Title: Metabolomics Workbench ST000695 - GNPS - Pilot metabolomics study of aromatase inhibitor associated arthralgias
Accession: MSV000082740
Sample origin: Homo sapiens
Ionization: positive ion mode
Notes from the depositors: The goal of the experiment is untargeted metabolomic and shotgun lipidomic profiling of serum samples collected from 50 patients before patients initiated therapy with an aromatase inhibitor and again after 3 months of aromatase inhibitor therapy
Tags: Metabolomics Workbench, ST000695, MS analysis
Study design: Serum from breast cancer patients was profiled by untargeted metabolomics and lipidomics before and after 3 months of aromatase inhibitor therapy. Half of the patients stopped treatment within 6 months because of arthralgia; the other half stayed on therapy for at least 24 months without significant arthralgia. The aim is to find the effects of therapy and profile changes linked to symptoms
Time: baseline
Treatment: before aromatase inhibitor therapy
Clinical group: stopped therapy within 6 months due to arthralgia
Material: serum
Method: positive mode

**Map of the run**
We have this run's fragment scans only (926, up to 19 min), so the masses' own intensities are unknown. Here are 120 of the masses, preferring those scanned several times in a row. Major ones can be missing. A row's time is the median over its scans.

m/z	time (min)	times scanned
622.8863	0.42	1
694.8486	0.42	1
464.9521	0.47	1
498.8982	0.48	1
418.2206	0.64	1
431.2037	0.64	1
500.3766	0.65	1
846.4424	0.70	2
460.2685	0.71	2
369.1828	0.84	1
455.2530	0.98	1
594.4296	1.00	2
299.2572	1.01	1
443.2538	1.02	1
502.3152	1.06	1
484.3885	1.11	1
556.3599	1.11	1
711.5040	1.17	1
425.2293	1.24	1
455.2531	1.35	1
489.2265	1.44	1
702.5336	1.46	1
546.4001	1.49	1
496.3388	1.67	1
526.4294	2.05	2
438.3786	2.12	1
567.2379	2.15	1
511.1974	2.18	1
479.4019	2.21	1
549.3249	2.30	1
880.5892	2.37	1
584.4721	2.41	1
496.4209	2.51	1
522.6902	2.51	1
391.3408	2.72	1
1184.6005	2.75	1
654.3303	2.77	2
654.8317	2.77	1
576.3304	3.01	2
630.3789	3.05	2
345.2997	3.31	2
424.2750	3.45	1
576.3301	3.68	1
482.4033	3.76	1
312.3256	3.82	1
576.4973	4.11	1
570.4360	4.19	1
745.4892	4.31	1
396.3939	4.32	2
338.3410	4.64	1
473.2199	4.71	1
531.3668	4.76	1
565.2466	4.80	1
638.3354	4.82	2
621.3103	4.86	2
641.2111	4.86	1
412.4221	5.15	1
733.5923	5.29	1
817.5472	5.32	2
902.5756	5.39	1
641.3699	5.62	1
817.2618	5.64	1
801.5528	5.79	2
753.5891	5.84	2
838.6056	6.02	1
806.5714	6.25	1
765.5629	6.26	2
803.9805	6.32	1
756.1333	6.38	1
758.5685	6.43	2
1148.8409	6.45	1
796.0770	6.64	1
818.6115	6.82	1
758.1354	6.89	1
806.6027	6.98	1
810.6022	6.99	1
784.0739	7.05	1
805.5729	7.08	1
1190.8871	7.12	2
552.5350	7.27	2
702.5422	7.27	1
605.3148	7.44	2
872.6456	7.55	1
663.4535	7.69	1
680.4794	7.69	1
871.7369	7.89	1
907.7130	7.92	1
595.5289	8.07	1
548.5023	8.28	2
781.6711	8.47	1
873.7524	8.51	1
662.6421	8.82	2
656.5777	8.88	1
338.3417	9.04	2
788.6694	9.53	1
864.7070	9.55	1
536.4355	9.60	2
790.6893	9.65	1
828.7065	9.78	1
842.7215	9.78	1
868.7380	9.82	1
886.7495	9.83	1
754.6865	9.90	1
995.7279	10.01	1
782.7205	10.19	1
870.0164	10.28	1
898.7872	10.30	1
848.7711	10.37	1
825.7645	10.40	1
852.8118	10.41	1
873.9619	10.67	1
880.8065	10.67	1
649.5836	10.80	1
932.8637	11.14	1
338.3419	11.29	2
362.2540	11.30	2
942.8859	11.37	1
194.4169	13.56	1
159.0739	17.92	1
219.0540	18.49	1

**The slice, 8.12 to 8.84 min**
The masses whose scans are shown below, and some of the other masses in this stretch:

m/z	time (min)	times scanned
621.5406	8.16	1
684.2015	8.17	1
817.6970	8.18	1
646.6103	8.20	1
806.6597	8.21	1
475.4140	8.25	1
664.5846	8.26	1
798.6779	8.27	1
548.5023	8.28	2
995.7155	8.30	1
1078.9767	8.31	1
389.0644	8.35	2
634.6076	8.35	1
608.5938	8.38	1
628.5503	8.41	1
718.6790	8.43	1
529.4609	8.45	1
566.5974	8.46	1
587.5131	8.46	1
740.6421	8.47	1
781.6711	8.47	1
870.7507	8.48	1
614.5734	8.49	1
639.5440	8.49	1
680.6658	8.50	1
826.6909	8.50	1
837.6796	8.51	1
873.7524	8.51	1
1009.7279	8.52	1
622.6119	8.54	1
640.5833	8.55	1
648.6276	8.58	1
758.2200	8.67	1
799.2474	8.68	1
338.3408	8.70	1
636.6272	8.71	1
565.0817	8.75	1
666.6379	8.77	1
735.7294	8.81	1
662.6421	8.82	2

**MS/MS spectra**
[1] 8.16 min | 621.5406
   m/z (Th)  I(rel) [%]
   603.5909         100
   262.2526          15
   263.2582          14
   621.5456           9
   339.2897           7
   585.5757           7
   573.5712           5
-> Tentative composition C39H73O5+. Some main peaks are unassigned, so the spectrum may be mixed.

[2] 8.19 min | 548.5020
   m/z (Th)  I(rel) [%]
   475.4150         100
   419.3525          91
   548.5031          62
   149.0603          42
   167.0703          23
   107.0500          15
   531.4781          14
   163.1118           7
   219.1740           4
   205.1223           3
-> Composition C35H66NO3+; not identified further. (p = 1.00). Class: Fatty Acyls.
Peak formulas, by exact mass:
107.0500 C7H7O+
149.0603 C9H9O2+
163.1118 C11H15O+
167.0703 C9H11O3+
419.3525 C27H47O3+
475.4150 C31H55O3+ (loss of C4H11N)
531.4781 C35H63O3+ (loss of NH3)
548.5031 C35H66NO3+ (precursor)

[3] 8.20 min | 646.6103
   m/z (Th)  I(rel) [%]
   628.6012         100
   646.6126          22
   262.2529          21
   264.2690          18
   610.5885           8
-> Composition C42H80NO3+; not identified further. (p = 0.99).
Peak formulas, by exact mass:
262.2529 C18H32N+
264.2690 C18H34N+
610.5885 C42H76NO+ (loss of 2 H2O)
628.6012 C42H78NO2+ (loss of H2O)
646.6126 C42H80NO3+ (precursor)

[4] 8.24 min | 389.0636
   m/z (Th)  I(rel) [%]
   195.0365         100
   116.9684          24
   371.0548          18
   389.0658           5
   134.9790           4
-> The ion at 195.0365 would be the monomer if this is a proton-bound dimer. Mass differences fit H2O to 371.0548. Formula: undetermined. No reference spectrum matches.

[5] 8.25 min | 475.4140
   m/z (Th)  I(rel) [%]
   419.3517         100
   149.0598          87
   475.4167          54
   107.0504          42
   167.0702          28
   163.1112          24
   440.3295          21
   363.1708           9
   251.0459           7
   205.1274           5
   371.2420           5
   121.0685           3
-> Tentatively octadecyl 3-(3-tert-butyl-4-hydroxyphenyl)propanoate, CCCCCCCCCCCCCCCCCCOC(=O)CCc1ccc(O)c(C(C)(C)C)c1 or a related isomer (C31H54O3, [M+H]+). (p = 0.58).
Peak formulas, by exact mass:
107.0504 C7H7O+
149.0598 C9H9O2+
163.1112 C11H15O+
167.0702 C9H11O3+
419.3517 C27H47O3+ (loss of C4H8)
475.4167 C31H55O3+ (precursor)

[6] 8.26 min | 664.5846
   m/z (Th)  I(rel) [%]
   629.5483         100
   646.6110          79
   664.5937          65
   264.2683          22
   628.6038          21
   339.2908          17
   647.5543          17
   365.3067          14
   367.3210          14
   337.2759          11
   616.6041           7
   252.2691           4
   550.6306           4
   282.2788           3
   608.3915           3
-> Composition C41H78NO5+; not identified further. (p = 1.00).
Peak formulas, by exact mass:
252.2691 C17H34N+
264.2683 C18H34N+
337.2759 C21H37O3+
339.2908 C21H39O3+
365.3067 C23H41O3+
367.3210 C23H43O3+
629.5483 C41H73O4+ (loss of H2O + NH3)
664.5937 C41H78NO5+ (precursor)

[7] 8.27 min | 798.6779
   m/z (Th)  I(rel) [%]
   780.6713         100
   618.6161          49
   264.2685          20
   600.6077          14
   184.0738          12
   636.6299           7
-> C47H92NO8+; most likely C47H91NO8 as [M+H]+. No structure assigned. (p = 1.00).
Peak formulas, by exact mass:
264.2685 C18H34N+
600.6077 C41H78NO+
618.6161 C41H80NO2+
636.6299 C41H82NO3+
780.6713 C47H90NO7+ (loss of H2O)

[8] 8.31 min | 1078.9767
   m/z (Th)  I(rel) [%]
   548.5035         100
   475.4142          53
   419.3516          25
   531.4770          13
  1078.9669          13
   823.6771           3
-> Composition C70H128NO6+; not identified further. Another ion of the same compound would help confirm this. Some main peaks are unassigned, so the spectrum may be mixed.

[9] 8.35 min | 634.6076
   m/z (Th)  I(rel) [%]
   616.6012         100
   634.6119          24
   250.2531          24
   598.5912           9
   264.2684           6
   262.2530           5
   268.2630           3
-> C41H80NO3+; most likely C41H79NO3 as [M+H]+. No structure assigned. (p = 0.98).
Peak formulas, by exact mass:
250.2531 C17H32N+
262.2530 C18H32N+
264.2684 C18H34N+
598.5912 C41H76NO+ (loss of 2 H2O)
616.6012 C41H78NO2+ (loss of H2O)
634.6119 C41H80NO3+ (precursor)

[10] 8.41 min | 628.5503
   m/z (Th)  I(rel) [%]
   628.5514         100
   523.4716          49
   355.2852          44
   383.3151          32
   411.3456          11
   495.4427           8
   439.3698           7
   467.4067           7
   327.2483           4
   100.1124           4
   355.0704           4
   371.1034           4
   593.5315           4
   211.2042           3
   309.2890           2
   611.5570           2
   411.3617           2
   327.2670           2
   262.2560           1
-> triacylglycerol; TG 34:0; C37H70O6; [M+NH4]+.
Peak formulas, by exact mass:
100.1124 C6H14N+
355.2852 C21H39O4+
383.3151 C23H43O4+
411.3456 C25H47O4+
467.4067 C29H55O4+
495.4427 C31H59O4+
523.4716 C33H63O4+
628.5514 C37H74NO6+ (precursor)

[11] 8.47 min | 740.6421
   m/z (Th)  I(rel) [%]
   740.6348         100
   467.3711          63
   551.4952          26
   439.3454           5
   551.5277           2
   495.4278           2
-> Composition C44H86NO7+; not identified further. (p = 0.94).
Peak formulas, by exact mass:
439.3454 C26H47O5+
467.3711 C28H51O5+
740.6348 C44H86NO7+ (precursor)

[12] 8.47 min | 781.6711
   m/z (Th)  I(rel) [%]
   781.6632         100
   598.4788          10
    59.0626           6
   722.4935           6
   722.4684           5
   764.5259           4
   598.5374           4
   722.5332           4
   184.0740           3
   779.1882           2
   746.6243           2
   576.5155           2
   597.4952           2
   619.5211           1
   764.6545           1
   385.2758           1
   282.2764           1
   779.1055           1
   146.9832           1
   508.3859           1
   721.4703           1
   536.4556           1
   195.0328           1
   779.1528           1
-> Tentative composition C46H89N2O7+. Another ion of the same compound would help confirm this.

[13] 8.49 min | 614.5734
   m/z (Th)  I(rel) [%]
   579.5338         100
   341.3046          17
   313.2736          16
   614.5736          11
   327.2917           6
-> Tentative composition C37H76NO5+.
Peak formulas, by exact mass:
313.2736 C19H37O3+
327.2917 C20H39O3+
341.3046 C21H41O3+
579.5338 C37H71O4+ (loss of H2O + NH3)
614.5736 C37H76NO5+ (precursor)

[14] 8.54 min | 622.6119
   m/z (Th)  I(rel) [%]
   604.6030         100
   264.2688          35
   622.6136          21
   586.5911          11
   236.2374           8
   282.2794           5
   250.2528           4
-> Level 3: Cer 18:1;O2/22:0 | C40H79NO3 | [M+H]+.
Peak formulas, by exact mass:
236.2374 C16H30N+
264.2688 C18H34N+
282.2794 C18H36NO+
586.5911 C40H76NO+ (loss of 2 H2O)
604.6030 C40H78NO2+ (loss of H2O)
622.6136 C40H80NO3+ (precursor)

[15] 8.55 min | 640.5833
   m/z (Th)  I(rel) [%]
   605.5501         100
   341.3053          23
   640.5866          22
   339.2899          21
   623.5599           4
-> C39H78NO5+; most likely C39H74O5 as [M+NH4]+. No structure assigned. (p = 1.00).
Peak formulas, by exact mass:
339.2899 C21H39O3+
341.3053 C21H41O3+
605.5501 C39H73O4+ (loss of H2O + NH3)
640.5866 C39H78NO5+ (precursor)

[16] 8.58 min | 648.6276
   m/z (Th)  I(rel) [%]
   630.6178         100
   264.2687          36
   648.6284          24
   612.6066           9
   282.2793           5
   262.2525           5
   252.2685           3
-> ceramide; Cer 18:1;O2/24:1; C42H81NO3; [M+H]+.
Peak formulas, by exact mass:
262.2525 C18H32N+
264.2687 C18H34N+
282.2793 C18H36NO+
612.6066 C42H78NO+ (loss of 2 H2O)
630.6178 C42H80NO2+ (loss of H2O)
648.6284 C42H82NO3+ (precursor)

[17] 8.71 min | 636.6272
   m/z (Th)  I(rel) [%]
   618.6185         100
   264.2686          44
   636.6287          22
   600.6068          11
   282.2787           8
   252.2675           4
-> ceramide; Cer 18:1;O2/23:0; C41H81NO3; [M+H]+.
Peak formulas, by exact mass:
264.2686 C18H34N+
282.2787 C18H36NO+
600.6068 C41H78NO+ (loss of 2 H2O)
618.6185 C41H80NO2+ (loss of H2O)
636.6287 C41H82NO3+ (precursor)

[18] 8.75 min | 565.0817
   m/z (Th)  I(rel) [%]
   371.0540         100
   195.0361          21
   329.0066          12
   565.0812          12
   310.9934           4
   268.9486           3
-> Tentative formulas, best first: C16H27N2O16P2+ 0.13. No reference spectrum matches.

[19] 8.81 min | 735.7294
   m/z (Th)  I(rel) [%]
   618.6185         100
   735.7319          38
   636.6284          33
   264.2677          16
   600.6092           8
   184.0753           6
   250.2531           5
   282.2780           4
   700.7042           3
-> Tentatively the lipid Cer 47:2;O2 (C47H91NO3, [M+NH4]+). (p = 0.69).
Peak formulas, by exact mass:
250.2531 C17H32N+
264.2677 C18H34N+
618.6185 C41H80NO2+
636.6284 C41H82NO3+ (loss of C6H13N)
735.7319 C47H95N2O3+ (precursor)

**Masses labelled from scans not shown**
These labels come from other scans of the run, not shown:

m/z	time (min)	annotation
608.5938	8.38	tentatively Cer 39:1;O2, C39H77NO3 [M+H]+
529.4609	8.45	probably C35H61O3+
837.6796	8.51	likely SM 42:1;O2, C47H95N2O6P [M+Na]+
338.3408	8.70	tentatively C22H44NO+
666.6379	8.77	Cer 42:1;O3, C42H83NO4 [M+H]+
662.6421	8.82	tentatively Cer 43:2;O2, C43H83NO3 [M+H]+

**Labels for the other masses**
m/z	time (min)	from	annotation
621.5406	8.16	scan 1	tentatively C39H73O5+ (the spectrum may be mixed)
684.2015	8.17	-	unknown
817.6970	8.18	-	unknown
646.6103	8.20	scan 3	C42H80NO3+
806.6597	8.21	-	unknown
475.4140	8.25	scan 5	tentatively octadecyl 3-(3-tert-butyl-4-hydroxyphenyl)propanoate or an isomer, C31H54O3 [M+H]+, usually a lab contaminant
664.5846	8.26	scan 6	C41H78NO5+
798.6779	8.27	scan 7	probably C47H91NO8 [M+H]+
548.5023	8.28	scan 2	C35H66NO3+
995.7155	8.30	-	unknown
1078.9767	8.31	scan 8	probably C70H128NO6+ (the spectrum may be mixed)
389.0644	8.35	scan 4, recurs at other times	unknown (perhaps background, or a peak's tail)
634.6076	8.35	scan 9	probably C41H79NO3 [M+H]+
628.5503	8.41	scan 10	TG 34:0, C37H70O6 [M+NH4]+
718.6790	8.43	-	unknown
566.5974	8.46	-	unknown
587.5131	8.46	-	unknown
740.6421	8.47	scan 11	C44H86NO7+
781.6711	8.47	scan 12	tentatively C46H89N2O7+
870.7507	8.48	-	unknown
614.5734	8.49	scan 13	tentatively C37H76NO5+
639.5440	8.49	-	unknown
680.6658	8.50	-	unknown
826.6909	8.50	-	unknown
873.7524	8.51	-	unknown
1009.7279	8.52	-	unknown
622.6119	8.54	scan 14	Cer 18:1;O2/22:0, C40H79NO3 [M+H]+
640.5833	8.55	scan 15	probably C39H74O5 [M+NH4]+
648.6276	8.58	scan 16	Cer 18:1;O2/24:1, C42H81NO3 [M+H]+
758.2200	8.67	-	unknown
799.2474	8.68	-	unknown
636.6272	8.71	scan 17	Cer 18:1;O2/23:0, C41H81NO3 [M+H]+
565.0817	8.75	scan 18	unknown
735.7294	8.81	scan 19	tentatively Cer 47:2;O2, C47H91NO3 [M+NH4]+